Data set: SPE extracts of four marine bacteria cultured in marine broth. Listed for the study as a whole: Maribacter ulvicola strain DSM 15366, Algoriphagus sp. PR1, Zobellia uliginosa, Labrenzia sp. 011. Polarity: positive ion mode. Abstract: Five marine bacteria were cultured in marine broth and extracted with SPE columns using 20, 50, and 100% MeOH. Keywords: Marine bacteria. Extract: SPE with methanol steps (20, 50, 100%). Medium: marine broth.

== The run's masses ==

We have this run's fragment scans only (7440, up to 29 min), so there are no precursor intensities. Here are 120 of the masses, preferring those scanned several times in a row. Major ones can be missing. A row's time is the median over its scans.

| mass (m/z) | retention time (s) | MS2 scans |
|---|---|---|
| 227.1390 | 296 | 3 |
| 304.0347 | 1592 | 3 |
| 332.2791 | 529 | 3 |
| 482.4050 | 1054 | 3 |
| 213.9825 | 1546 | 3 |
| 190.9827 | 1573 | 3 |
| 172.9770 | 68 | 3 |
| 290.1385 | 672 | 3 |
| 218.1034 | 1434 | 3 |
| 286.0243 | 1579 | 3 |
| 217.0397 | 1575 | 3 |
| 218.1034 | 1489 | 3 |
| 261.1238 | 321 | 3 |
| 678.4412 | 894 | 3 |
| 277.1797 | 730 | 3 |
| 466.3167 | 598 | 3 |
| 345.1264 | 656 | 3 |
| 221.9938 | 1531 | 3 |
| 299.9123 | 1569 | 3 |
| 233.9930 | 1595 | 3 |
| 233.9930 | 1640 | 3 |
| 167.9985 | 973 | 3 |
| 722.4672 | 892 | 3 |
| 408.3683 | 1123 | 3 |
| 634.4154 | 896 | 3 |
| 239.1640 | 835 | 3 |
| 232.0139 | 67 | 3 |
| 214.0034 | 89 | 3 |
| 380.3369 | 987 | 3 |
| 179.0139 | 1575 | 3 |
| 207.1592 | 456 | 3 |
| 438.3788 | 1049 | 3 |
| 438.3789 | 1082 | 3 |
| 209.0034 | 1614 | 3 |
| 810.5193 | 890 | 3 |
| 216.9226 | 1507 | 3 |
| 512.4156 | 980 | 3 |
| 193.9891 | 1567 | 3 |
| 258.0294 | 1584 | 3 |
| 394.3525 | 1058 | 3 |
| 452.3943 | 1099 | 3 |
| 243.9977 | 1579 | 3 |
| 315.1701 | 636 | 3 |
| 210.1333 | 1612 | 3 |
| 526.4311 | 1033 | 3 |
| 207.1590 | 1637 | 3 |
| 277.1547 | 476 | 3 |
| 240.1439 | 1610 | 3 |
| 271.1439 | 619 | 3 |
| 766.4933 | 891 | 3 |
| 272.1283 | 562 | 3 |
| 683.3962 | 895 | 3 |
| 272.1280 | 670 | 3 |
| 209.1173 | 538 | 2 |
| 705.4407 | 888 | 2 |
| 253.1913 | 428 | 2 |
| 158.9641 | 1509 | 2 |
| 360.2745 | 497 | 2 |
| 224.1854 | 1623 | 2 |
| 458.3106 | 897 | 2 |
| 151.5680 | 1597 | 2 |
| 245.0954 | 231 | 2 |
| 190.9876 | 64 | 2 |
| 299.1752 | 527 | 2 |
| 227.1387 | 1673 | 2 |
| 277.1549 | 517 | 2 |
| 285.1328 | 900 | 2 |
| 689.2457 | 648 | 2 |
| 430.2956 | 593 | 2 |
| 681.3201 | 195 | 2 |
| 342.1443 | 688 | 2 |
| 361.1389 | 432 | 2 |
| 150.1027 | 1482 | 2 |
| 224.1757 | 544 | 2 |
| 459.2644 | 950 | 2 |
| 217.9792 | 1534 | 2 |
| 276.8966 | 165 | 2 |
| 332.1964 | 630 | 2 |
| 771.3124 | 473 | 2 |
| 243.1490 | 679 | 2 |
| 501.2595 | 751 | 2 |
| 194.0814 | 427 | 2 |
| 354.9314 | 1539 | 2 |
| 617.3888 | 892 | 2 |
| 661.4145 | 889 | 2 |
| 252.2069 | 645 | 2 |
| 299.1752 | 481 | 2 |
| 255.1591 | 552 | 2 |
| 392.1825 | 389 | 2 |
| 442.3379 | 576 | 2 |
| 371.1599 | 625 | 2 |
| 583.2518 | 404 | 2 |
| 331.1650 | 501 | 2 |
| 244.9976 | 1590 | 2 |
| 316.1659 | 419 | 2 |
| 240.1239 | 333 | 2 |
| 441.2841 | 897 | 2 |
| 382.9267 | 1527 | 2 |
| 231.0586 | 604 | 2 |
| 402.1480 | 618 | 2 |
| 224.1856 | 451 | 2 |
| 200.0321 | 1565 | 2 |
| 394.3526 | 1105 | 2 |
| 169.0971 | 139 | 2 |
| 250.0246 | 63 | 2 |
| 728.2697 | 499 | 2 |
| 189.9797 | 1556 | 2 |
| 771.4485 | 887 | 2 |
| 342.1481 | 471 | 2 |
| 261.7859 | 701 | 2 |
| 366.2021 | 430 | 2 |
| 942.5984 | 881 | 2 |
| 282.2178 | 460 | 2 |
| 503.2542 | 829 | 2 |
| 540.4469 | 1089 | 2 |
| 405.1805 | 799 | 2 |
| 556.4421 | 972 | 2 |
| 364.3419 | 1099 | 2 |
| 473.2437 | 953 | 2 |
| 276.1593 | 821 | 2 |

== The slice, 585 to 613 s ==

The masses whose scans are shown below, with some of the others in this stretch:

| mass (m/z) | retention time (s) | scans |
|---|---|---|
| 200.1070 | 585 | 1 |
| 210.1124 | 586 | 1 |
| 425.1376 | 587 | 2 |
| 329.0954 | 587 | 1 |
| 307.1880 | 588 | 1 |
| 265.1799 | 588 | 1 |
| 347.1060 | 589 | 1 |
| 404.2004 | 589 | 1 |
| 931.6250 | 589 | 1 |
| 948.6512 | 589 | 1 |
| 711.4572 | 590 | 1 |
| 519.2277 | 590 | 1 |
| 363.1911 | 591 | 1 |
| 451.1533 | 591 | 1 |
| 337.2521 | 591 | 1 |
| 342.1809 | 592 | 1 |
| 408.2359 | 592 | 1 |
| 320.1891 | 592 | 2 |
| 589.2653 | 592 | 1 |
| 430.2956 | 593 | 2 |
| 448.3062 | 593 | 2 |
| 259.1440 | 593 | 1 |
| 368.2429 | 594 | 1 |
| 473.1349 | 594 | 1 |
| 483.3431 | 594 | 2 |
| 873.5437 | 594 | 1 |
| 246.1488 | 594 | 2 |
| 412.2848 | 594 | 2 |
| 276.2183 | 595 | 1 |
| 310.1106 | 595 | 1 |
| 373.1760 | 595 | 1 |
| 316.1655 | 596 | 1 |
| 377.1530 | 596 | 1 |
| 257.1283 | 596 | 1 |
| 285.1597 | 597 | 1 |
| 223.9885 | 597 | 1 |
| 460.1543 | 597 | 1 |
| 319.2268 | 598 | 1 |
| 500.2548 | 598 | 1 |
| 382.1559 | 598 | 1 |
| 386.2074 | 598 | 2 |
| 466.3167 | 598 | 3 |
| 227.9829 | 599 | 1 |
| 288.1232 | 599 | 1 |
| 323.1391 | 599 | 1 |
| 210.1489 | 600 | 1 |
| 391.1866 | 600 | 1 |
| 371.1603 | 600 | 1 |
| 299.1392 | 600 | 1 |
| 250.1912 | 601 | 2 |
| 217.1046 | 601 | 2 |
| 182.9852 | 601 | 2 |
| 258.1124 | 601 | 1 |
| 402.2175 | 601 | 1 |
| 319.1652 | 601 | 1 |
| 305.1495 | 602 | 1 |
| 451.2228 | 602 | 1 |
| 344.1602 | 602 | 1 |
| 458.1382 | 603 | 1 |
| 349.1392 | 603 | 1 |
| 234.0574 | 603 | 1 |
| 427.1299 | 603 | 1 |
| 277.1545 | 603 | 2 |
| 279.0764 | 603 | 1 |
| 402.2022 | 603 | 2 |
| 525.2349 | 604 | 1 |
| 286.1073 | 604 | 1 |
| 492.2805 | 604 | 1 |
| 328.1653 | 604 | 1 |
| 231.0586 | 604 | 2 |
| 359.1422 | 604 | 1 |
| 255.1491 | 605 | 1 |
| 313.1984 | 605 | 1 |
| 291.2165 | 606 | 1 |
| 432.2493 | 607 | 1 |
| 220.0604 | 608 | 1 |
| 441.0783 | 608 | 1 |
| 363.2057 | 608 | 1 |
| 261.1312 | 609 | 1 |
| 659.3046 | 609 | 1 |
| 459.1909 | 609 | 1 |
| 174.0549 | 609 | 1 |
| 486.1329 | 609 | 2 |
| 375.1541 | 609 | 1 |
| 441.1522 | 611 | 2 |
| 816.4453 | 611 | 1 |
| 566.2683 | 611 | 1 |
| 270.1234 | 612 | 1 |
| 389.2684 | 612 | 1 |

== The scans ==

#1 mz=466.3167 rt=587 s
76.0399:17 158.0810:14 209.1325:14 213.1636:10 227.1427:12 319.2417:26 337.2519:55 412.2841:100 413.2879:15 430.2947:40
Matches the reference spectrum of glycocholic acid. Formula C26H43NO6, ion [M+H]+, structure CC(CCC(=O)NCC(=O)O)C1CCC2C3C(O)CC4CC(O)CCC4(C)C3CC(O)C12C.
Peak formulas, by exact mass:
430.2947: C26H40NO4+ loss of 2 H2O
412.2841: C26H38NO3+ loss of 3 H2O
337.2519: C24H33O+
319.2417: C24H31+
227.1427: C16H19O+
213.1636: C16H21+
209.1325: C16H17+
158.0810: C7H12NO3+ (*C(C)CCC(=O)NCC(=O)O)
76.0399: C2H6NO2+

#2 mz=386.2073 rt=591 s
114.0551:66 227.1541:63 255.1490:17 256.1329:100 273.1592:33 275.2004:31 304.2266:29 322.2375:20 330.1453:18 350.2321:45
Ion C21H28N3O4+, likely [M+H]+ of C21H27N3O4; structure open.
Peak formulas, by exact mass:
330.1453: C17H20N3O4+ loss of C4H8
275.2004: C18H27O2+ loss of C3HN3O2
273.1592: C16H21N2O2+ loss of C5H7NO2
256.1329: C16H18NO2+ loss of C5H10N2O2
255.1490: C16H19N2O+ loss of C5H9NO3
227.1541: C15H19N2+ loss of C6H9NO4
114.0551: C5H8NO2+

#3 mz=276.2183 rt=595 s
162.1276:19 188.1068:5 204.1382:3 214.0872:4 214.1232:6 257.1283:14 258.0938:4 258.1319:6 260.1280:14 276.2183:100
Unknown.

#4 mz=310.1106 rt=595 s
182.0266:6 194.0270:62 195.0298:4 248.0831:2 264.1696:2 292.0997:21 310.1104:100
Precursor loses H2O to 292.0997. Formula candidates: C15H20NO4S+ 0.65. If right, neutral C15H19NO4S, [M+H]+. If C15H20NO4S+: assigned product ions: 292.0997 C15H18NO3S+, 194.0270 C9H8NO2S+, 182.0266 C8H8NO2S+.

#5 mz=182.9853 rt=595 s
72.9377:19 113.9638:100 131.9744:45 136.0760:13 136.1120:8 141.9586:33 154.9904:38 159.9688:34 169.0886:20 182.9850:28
Likely inorganic or metal-containing ion.

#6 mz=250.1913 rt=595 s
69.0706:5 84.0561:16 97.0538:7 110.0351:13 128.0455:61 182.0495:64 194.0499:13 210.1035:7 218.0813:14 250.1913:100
Low-mass fragments fit 69.0706 C5H9+.

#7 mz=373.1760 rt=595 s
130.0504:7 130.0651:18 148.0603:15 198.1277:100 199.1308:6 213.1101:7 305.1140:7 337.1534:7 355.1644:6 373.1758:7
Ion C20H25N2O5+, likely [M+H]+ of C20H24N2O5; structure open.
Chance of each structure for C20H24N2O5 [M+H]+:
CC(C)=CCc1ccc2c(CC(=O)NC(CCC(=O)O)C(=O)O)c[nH]c2c1 (in silico), p=13%
CC(C)=CCc1cccc2[nH]cc(CC(=O)NC(CCC(=O)O)C(=O)O)c12 (in silico), p=4%
other, p=83%
Peak formulas, by exact mass:
373.1758: C20H25N2O5+ (precursor)
355.1644: C20H23N2O4+ loss of H2O
337.1534: C20H21N2O3+ loss of 2 H2O
305.1140: C15H17N2O5+ loss of C5H8
198.1277: C14H16N+ loss of C6H9NO5
148.0603: C5H10NO4+
130.0651: C9H8N+
130.0504: C5H8NO3+

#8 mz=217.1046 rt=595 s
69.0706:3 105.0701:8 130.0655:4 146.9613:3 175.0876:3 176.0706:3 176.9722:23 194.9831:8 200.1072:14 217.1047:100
Low-mass fragments fit 105.0701 C8H9+.

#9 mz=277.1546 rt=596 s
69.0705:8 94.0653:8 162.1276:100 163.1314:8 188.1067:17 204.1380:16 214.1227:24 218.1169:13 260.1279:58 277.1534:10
Ion C15H21N2O3+, likely [M+H]+ of C15H20N2O3; structure open.
Peak formulas, by exact mass:
277.1534: C15H21N2O3+ (precursor)
260.1279: C15H18NO3+ loss of NH3
218.1169: C13H16NO2+ loss of C2H5NO
214.1227: C14H16NO+ loss of CH5NO2
204.1380: C13H18NO+ loss of C2H3NO2
188.1067: C12H14NO+ loss of C3H7NO2
162.1276: C11H16N+ loss of C4H5NO3
94.0653: C6H8N+ loss of C9H13NO3
69.0705: C5H9+

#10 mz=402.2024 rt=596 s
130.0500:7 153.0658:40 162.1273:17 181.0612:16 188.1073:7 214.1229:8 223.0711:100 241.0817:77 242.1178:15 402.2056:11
Ion C21H28N3O5+, likely [M+H]+ of C21H27N3O5; structure open.
Peak formulas, by exact mass:
402.2056: C21H28N3O5+ (precursor)
242.1178: C15H16NO2+ loss of C6H12N2O3
241.0817: C10H13N2O5+ loss of C11H15N
223.0711: C10H11N2O4+ loss of C11H17NO
214.1229: C14H16NO+ loss of C7H12N2O4
188.1073: C12H14NO+
181.0612: C8H9N2O3+
162.1273: C11H16N+
153.0658: C7H9N2O2+
130.0500: C5H8NO3+

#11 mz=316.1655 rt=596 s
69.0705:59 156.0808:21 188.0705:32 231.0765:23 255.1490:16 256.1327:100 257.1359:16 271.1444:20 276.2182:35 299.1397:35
Ion C17H22N3O3+, likely [M+H]+ of C17H21N3O3; structure open.
Peak formulas, by exact mass:
299.1397: C17H19N2O3+ loss of NH3
271.1444: C16H19N2O2+ loss of CH3NO
256.1327: C16H18NO2+ loss of CH4N2O
255.1490: C16H19N2O+ loss of CH3NO2
231.0765: C12H11N2O3+ loss of C5H11N
188.0705: C11H10NO2+ loss of C6H12N2O
156.0808: C11H10N+ loss of C6H12N2O3
69.0705: C5H9+

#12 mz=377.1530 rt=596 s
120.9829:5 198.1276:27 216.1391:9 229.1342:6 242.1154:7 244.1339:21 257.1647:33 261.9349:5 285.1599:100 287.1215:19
Formula candidates: C19H25N2O4S+ 0.65. If right, neutral C19H24N2O4S, [M+H]+. If C19H25N2O4S+: peaks explained: 287.1215 C16H19N2OS+, 285.1599 C17H21N2O2+, 257.1647 C16H21N2O+, 244.1339 C15H18NO2+, 229.1342 C14H17N2O+, 216.1391 C14H18NO+, 198.1276 C14H16N+.

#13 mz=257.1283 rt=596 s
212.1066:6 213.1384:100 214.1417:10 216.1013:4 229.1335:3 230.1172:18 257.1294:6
Best ion formula, uncertain: C15H17N2O2+.
Peak formulas, by exact mass:
257.1294: C15H17N2O2+ (precursor)
230.1172: C14H16NO2+ loss of HCN
213.1384: C14H17N2+ loss of CO2
212.1066: C14H14NO+ loss of CH3NO

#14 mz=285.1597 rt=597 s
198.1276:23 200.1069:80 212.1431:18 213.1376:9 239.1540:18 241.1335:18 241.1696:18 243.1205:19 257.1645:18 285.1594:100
Composition C17H21N2O2+; not identified further.
Peak formulas, by exact mass:
285.1594: C17H21N2O2+ (precursor)
257.1645: C16H21N2O+ loss of CO
241.1696: C16H21N2+ loss of CO2
241.1335: C15H17N2O+ loss of C2H4O
239.1540: C16H19N2+ loss of CH2O2
213.1376: C14H17N2+ loss of C3H4O2
212.1431: C15H18N+ loss of C2H3NO2
200.1069: C13H14NO+ loss of C4H7NO
198.1276: C14H16N+ loss of C3H5NO2

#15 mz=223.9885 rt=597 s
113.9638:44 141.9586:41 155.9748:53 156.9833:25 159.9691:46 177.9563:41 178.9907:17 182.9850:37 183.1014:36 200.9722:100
Likely inorganic or metal-containing ion.

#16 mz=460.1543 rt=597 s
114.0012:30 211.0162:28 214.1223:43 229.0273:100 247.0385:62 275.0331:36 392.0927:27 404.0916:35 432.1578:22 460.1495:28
Precursor loses CO to 432.1578, C4H8 to 404.0916, C5H8 to 392.0927. Formula candidates: C22H26N3O6S+ 0.31.

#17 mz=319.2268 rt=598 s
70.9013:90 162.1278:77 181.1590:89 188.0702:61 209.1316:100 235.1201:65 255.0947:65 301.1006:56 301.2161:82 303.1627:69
Ion C20H31O3+, likely [M+H]+ of C20H30O3; structure open.

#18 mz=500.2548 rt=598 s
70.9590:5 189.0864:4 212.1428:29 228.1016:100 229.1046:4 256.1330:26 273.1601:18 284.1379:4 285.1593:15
Formula candidates: C30H34N3O4+ 0.11.

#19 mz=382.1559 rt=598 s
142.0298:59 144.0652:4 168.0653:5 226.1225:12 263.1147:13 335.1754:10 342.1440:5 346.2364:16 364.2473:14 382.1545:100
Low-mass fragments fit 144.0652 C6H10NO3+.

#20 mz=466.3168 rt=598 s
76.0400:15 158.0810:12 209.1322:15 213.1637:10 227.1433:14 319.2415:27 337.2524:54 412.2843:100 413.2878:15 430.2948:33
[M+H]+ of glycocholic acid (C26H43NO6); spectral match. CC(CCC(=O)NCC(=O)O)C1CCC2C3C(O)CC4CC(O)CCC4(C)C3CC(O)C12C.
Peak formulas, by exact mass:
430.2948: C26H40NO4+ loss of 2 H2O
412.2843: C26H38NO3+ loss of 3 H2O
337.2524: C24H33O+
319.2415: C24H31+
227.1433: C16H19O+
213.1637: C16H21+
209.1322: C16H17+
158.0810: C7H12NO3+ (*C(C)CCC(=O)NCC(=O)O)
76.0400: C2H6NO2+

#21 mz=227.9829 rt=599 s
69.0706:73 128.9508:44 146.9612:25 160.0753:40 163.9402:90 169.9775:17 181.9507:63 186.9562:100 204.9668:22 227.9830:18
Likely inorganic or metal-containing ion.

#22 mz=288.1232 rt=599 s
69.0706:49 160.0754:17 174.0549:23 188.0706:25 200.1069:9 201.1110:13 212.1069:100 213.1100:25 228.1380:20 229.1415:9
Ion C16H18NO4+, likely [M+H]+ of C16H17NO4; structure open.
Peak formulas, by exact mass:
212.1069: C14H14NO+ loss of C2H4O3
200.1069: C13H14NO+ loss of C3H4O3
188.0706: C11H10NO2+ loss of C5H8O2
174.0549: C10H8NO2+ loss of C6H10O2
160.0754: C10H10NO+ loss of C6H8O3
69.0706: C5H9+

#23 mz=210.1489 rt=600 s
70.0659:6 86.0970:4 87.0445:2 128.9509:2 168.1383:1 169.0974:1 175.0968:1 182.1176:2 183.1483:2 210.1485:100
Composition C12H20NO2+; not identified further.
Peak formulas, by exact mass:
210.1485: C12H20NO2+ (precursor)
182.1176: C10H16NO2+ loss of C2H4
168.1383: C10H18NO+ loss of C2H2O
87.0445: C4H7O2+ loss of C8H13N
86.0970: C5H12N+ loss of C7H8O2
70.0659: C4H8N+ loss of C8H12O2

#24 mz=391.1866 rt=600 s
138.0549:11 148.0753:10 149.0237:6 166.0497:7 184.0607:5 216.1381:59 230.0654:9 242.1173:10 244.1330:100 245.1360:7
Best ion formula, uncertain: C20H27N2O6+.
Chance of each structure for C20H26N2O6 [M+H]+:
CCC(C)C1NC(=O)C(Cc2ccccc2)OC(=O)COC(=O)C(C)NC1=O (in silico), p=4%
CC(C)CC1OC(=O)COC(=O)C(C)NC(=O)C(Cc2ccccc2)NC1=O (in silico), p=3%
CCOC(=O)NC(=O)COC(=O)C1CC(=O)N(c2ccccc2C(C)CC)C1, p=3%
other, p=90%
Peak formulas, by exact mass:
244.1330: C15H18NO2+ loss of C5H9NO4
242.1173: C15H16NO2+ loss of C5H11NO4
230.0654: C9H12NO6+ loss of C11H15N
216.1381: C14H18NO+ loss of C6H9NO5
184.0607: C8H10NO4+
166.0497: C8H8NO3+
149.0237: C8H5O3+
148.0753: C9H10NO+
138.0549: C7H8NO2+

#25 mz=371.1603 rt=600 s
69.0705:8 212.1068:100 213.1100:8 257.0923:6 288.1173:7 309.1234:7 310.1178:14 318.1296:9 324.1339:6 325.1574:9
Best ion formula, uncertain: C20H23N2O5+.
Peak formulas, by exact mass:
309.1234: C18H17N2O3+ loss of C2H6O2
257.0923: C14H13N2O3+ loss of C6H10O2
212.1068: C14H14NO+ loss of C6H9NO4
69.0705: C5H9+

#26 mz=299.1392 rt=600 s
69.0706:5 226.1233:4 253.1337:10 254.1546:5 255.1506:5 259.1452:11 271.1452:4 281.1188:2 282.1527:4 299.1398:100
Appears at about the same time as scan 11, and together they fit one molecule, C17H21N3O3, as [M+H]+ there and [M+H-NH3]+ here. The ion is then C17H19N2O3+.
Peak formulas, by exact mass:
299.1398: C17H19N2O3+ (precursor)
271.1452: C16H19N2O2+ loss of CO
255.1506: C16H19N2O+ loss of CO2
253.1337: C16H17N2O+ loss of CH2O2
226.1233: C15H16NO+ loss of C2H3NO2
69.0706: C5H9+

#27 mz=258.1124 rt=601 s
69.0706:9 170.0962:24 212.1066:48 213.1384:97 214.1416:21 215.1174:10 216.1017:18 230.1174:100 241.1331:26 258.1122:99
Ion C15H16NO3+, likely [M+H]+ of C15H15NO3; structure open.
Peak formulas, by exact mass:
258.1122: C15H16NO3+ (precursor)
230.1174: C14H16NO2+ loss of CO
216.1017: C13H14NO2+ loss of C2H2O
212.1066: C14H14NO+ loss of CH2O2
170.0962: C12H12N+ loss of C3H4O3
69.0706: C5H9+ loss of C10H7NO3

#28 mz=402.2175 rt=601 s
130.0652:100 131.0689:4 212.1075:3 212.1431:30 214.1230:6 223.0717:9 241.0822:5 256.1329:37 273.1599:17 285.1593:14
Ion C25H28N3O2+, likely [M+H]+ of C25H27N3O2; structure open.
Peak formulas, by exact mass:
285.1593: C17H21N2O2+ loss of C8H7N
273.1599: C16H21N2O2+ loss of C9H7N
256.1329: C16H18NO2+ loss of C9H10N2
214.1230: C14H16NO+ loss of C11H12N2O
212.1431: C15H18N+ loss of C10H10N2O2
130.0652: C9H8N+

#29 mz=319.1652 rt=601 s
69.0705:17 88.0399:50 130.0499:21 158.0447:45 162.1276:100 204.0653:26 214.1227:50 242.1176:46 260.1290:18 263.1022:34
Ion C17H23N2O4+, likely [M+H]+ of C17H22N2O4; structure open.
Peak formulas, by exact mass:
263.1022: C13H15N2O4+ loss of C4H8
260.1290: C15H18NO3+ loss of C2H5NO
242.1176: C15H16NO2+ loss of C2H7NO2
214.1227: C14H16NO+ loss of C3H7NO3
204.0653: C11H10NO3+ loss of C6H13NO
162.1276: C11H16N+ loss of C6H7NO4
158.0447: C6H8NO4+ loss of C11H15N
130.0499: C5H8NO3+ loss of C12H15NO
88.0399: C3H6NO2+
69.0705: C5H9+

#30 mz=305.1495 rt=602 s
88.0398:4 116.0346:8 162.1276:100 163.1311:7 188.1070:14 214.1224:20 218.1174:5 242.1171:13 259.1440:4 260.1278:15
Ion C16H21N2O4+, likely [M+H]+ of C16H20N2O4; structure open.
Peak formulas, by exact mass:
260.1278: C15H18NO3+ loss of CH3NO
259.1440: C15H19N2O2+ loss of CH2O2
242.1171: C15H16NO2+ loss of CH5NO2
218.1174: C13H16NO2+ loss of C3H5NO2
214.1224: C14H16NO+ loss of C2H5NO3
188.1070: C12H14NO+ loss of C4H7NO3
162.1276: C11H16N+ loss of C5H5NO4
116.0346: C4H6NO3+ loss of C12H15NO

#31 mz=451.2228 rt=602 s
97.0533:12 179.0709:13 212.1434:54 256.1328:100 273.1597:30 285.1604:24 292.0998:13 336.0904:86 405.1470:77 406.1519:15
Best ion formula, uncertain: C26H31N2O5+.
Peak formulas, by exact mass:
285.1604: C17H21N2O2+ loss of C9H10O3
273.1597: C16H21N2O2+ loss of C10H10O3
256.1328: C16H18NO2+ loss of C10H13NO3
212.1434: C15H18N+
179.0709: C10H11O3+

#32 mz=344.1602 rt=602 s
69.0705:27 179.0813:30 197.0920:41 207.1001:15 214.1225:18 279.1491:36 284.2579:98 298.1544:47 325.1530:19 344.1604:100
Best ion formula, uncertain: C18H22N3O4+.
Peak formulas, by exact mass:
344.1604: C18H22N3O4+ (precursor)
298.1544: C17H20N3O2+ loss of CH2O2
214.1225: C14H16NO+ loss of C4H6N2O3
207.1001: C10H13N3O2+•
197.0920: C9H13N2O3+ loss of C9H9NO
179.0813: C9H11N2O2+ loss of C9H11NO2
69.0705: C5H9+

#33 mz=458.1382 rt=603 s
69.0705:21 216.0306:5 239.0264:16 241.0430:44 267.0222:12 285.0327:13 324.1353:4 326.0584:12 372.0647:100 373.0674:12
Formula candidates: C22H24N3O6S+ 0.50. If right, neutral C22H23N3O6S, [M+H]+. If C22H24N3O6S+: fragments: 372.0647 C17H14N3O5S+, 326.0584 C16H12N3O3S+, 324.1353 C18H18N3O3+, 285.0327 C14H9N2O3S+, 241.0430 C13H9N2OS+, 239.0264 C13H7N2OS+, 69.0705 C5H9+.

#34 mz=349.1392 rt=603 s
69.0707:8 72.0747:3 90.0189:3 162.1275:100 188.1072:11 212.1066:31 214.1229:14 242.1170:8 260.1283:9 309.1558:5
Formula candidates: C17H21N2O6+ 0.69. If right, neutral C17H20N2O6, [M+H]+. If C17H21N2O6+: peaks explained: 260.1283 C15H18NO3+, 242.1170 C15H16NO2+, 214.1229 C14H16NO+, 212.1066 C14H14NO+, 188.1072 C12H14NO+, 162.1275 C11H16N+, 69.0707 C5H9+.

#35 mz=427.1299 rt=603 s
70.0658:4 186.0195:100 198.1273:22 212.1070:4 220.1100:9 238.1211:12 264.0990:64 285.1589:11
Formula candidates: C20H24N2NaO5S+ 0.08.

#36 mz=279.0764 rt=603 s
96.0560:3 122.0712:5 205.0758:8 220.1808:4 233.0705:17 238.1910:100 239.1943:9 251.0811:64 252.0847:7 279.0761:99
Precursor loses CO to 251.0811, CH2O2 to 233.0705.

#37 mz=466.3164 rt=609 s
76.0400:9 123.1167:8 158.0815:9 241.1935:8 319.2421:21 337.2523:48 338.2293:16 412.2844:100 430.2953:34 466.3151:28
C26H43NO6, seen as [M+H]+. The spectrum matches glycocholic acid, CC12C(O)CC3C(C(O)CC4CC(O)CCC43C)C1CCC2C(C)CCC(=O)NCC(=O)O (MSI level 2).
Peak formulas, by exact mass:
466.3151: C26H44NO6+ (precursor)
430.2953: C26H40NO4+ loss of 2 H2O
412.2844: C26H38NO3+ loss of 3 H2O
337.2523: C24H33O+
319.2421: C24H31+
158.0815: C7H12NO3+ (*C(C)CCC(=O)NCC(=O)O)
76.0400: C2H6NO2+

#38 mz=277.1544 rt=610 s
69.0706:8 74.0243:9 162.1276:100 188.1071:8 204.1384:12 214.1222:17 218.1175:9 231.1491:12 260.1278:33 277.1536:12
Ion C15H21N2O3+, likely [M+H]+ of C15H20N2O3; structure open.
Peak formulas, by exact mass:
277.1536: C15H21N2O3+ (precursor)
260.1278: C15H18NO3+ loss of NH3
231.1491: C14H19N2O+ loss of CH2O2
218.1175: C13H16NO2+ loss of C2H5NO
214.1222: C14H16NO+ loss of CH5NO2
204.1384: C13H18NO+ loss of C2H3NO2
188.1071: C12H14NO+ loss of C3H7NO2
162.1276: C11H16N+ loss of C4H5NO3
74.0243: C2H4NO2+
69.0706: C5H9+

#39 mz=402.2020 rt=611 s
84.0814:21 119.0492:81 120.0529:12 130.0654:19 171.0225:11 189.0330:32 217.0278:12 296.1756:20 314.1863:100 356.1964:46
Ion C21H28N3O5+, likely [M+H]+ of C21H27N3O5; structure open.
Peak formulas, by exact mass:
356.1964: C20H26N3O3+ loss of CH2O2
314.1863: C18H24N3O2+ loss of C3H4O3
296.1756: C18H22N3O+ loss of C3H6O4
130.0654: C9H8N+
119.0492: C8H7O+
84.0814: C5H10N+

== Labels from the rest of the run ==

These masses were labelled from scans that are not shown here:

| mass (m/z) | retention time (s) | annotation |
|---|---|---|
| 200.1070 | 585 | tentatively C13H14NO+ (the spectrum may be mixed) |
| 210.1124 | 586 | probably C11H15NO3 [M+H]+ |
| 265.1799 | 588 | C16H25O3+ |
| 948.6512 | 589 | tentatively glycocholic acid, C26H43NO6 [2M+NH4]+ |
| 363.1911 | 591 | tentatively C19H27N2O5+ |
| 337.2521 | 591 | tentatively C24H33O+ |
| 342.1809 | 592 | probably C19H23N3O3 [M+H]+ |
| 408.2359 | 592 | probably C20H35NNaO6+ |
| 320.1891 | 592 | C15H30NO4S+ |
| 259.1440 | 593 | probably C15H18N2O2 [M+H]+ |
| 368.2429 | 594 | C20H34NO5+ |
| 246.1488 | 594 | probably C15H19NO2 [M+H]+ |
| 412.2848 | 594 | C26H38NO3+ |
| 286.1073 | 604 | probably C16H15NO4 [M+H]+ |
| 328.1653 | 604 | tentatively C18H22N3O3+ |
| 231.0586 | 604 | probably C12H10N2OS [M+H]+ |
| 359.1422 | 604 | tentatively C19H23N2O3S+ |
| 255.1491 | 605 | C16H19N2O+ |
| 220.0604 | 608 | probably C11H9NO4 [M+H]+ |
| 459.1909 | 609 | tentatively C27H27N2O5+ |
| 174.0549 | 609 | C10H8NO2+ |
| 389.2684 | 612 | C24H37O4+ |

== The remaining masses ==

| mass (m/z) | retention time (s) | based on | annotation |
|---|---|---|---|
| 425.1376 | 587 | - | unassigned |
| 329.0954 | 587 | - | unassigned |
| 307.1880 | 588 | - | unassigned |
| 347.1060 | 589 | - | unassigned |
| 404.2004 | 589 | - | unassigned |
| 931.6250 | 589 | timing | probably [2M+H]+ of the molecule that gives 948.6512 (tentatively glycocholic acid) |
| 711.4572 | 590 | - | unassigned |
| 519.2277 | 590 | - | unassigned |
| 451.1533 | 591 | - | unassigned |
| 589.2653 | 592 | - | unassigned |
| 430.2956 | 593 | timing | probably [M+H-2H2O]+ of the molecule that gives 948.6512 (tentatively glycocholic acid) |
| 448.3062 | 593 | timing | probably [M+H-H2O]+ of the molecule that gives 948.6512 (tentatively glycocholic acid) |
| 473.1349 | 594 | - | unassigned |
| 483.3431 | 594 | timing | probably [M+NH4]+ of the molecule that gives 466.3167 (putatively glycocholic acid) |
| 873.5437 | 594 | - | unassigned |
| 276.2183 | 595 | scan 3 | unassigned |
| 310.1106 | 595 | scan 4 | unassigned |
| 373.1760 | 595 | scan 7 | probably C20H24N2O5 [M+H]+ |
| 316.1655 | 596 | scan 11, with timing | probably [M+NH4]+ of the molecule that gives 299.1392 (C17H18N2O3) |
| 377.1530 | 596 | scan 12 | unassigned |
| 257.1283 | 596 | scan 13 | tentatively C15H17N2O2+ |
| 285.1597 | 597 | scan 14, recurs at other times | C17H21N2O2+ (perhaps background, or a peak's tail) |
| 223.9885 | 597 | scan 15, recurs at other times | probably an inorganic or metal-containing ion (perhaps background, or a peak's tail) |
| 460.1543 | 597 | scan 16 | unassigned |
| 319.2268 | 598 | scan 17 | probably C20H30O3 [M+H]+ |
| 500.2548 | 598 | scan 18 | unassigned |
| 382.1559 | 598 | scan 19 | unassigned |
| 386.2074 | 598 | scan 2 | probably C21H27N3O4 [M+H]+ |
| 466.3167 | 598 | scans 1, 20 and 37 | putatively glycocholic acid, C26H43NO6 [M+H]+ |
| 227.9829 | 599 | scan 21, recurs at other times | probably an inorganic or metal-containing ion (perhaps background, or a peak's tail) |
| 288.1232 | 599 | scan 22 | probably C16H17NO4 [M+H]+ |
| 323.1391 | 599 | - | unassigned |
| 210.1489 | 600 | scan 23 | C12H20NO2+ |
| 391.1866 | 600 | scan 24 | tentatively C20H27N2O6+ |
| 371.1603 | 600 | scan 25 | tentatively C20H23N2O5+ |
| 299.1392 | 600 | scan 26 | probably C17H18N2O3 [M+H]+ |
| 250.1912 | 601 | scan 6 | unassigned |
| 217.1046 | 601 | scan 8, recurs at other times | unassigned (perhaps background, or a peak's tail) |
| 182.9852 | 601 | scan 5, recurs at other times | probably an inorganic or metal-containing ion (perhaps background, or a peak's tail) |
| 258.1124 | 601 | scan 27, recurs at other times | probably C15H15NO3 [M+H]+ (perhaps background, or a peak's tail) |
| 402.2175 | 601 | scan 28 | probably C25H27N3O2 [M+H]+ |
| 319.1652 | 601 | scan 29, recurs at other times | probably C17H22N2O4 [M+H]+ (perhaps background, or a peak's tail) |
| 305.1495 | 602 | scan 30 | probably C16H20N2O4 [M+H]+ |
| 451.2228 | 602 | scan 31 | tentatively C26H31N2O5+ |
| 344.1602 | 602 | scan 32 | tentatively C18H22N3O4+ |
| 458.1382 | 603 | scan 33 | unassigned |
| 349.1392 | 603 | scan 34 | unassigned |
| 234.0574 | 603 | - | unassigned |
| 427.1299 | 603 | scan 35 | unassigned |
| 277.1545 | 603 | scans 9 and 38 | probably C15H20N2O3 [M+H]+ |
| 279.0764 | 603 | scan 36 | unassigned |
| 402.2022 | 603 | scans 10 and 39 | probably C21H27N3O5 [M+H]+ |
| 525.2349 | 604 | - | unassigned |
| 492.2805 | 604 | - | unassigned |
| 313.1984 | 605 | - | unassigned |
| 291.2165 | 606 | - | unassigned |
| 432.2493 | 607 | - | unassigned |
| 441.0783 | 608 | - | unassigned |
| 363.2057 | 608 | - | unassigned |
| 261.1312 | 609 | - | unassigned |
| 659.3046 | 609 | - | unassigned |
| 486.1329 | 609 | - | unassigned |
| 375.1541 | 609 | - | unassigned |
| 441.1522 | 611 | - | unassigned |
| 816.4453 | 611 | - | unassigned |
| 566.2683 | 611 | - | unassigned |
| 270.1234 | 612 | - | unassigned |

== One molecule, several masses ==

- At 589 s, 4 masses probably come from one molecule, tentatively glycocholic acid (C26H43NO6): 948.6512 [2M+NH4]+, 448.3062 [M+H-H2O]+, 430.2956 [M+H-2H2O]+ and 931.6250 [2M+H]+.
- At 598 s, 2 masses probably come from one molecule, putatively glycocholic acid (C26H43NO6): 466.3167 [M+H]+ and 483.3431 [M+NH4]+.
- At 600 s, 2 masses probably come from one molecule, C17H18N2O3: 299.1392 [M+H]+ and 316.1655 [M+NH4]+.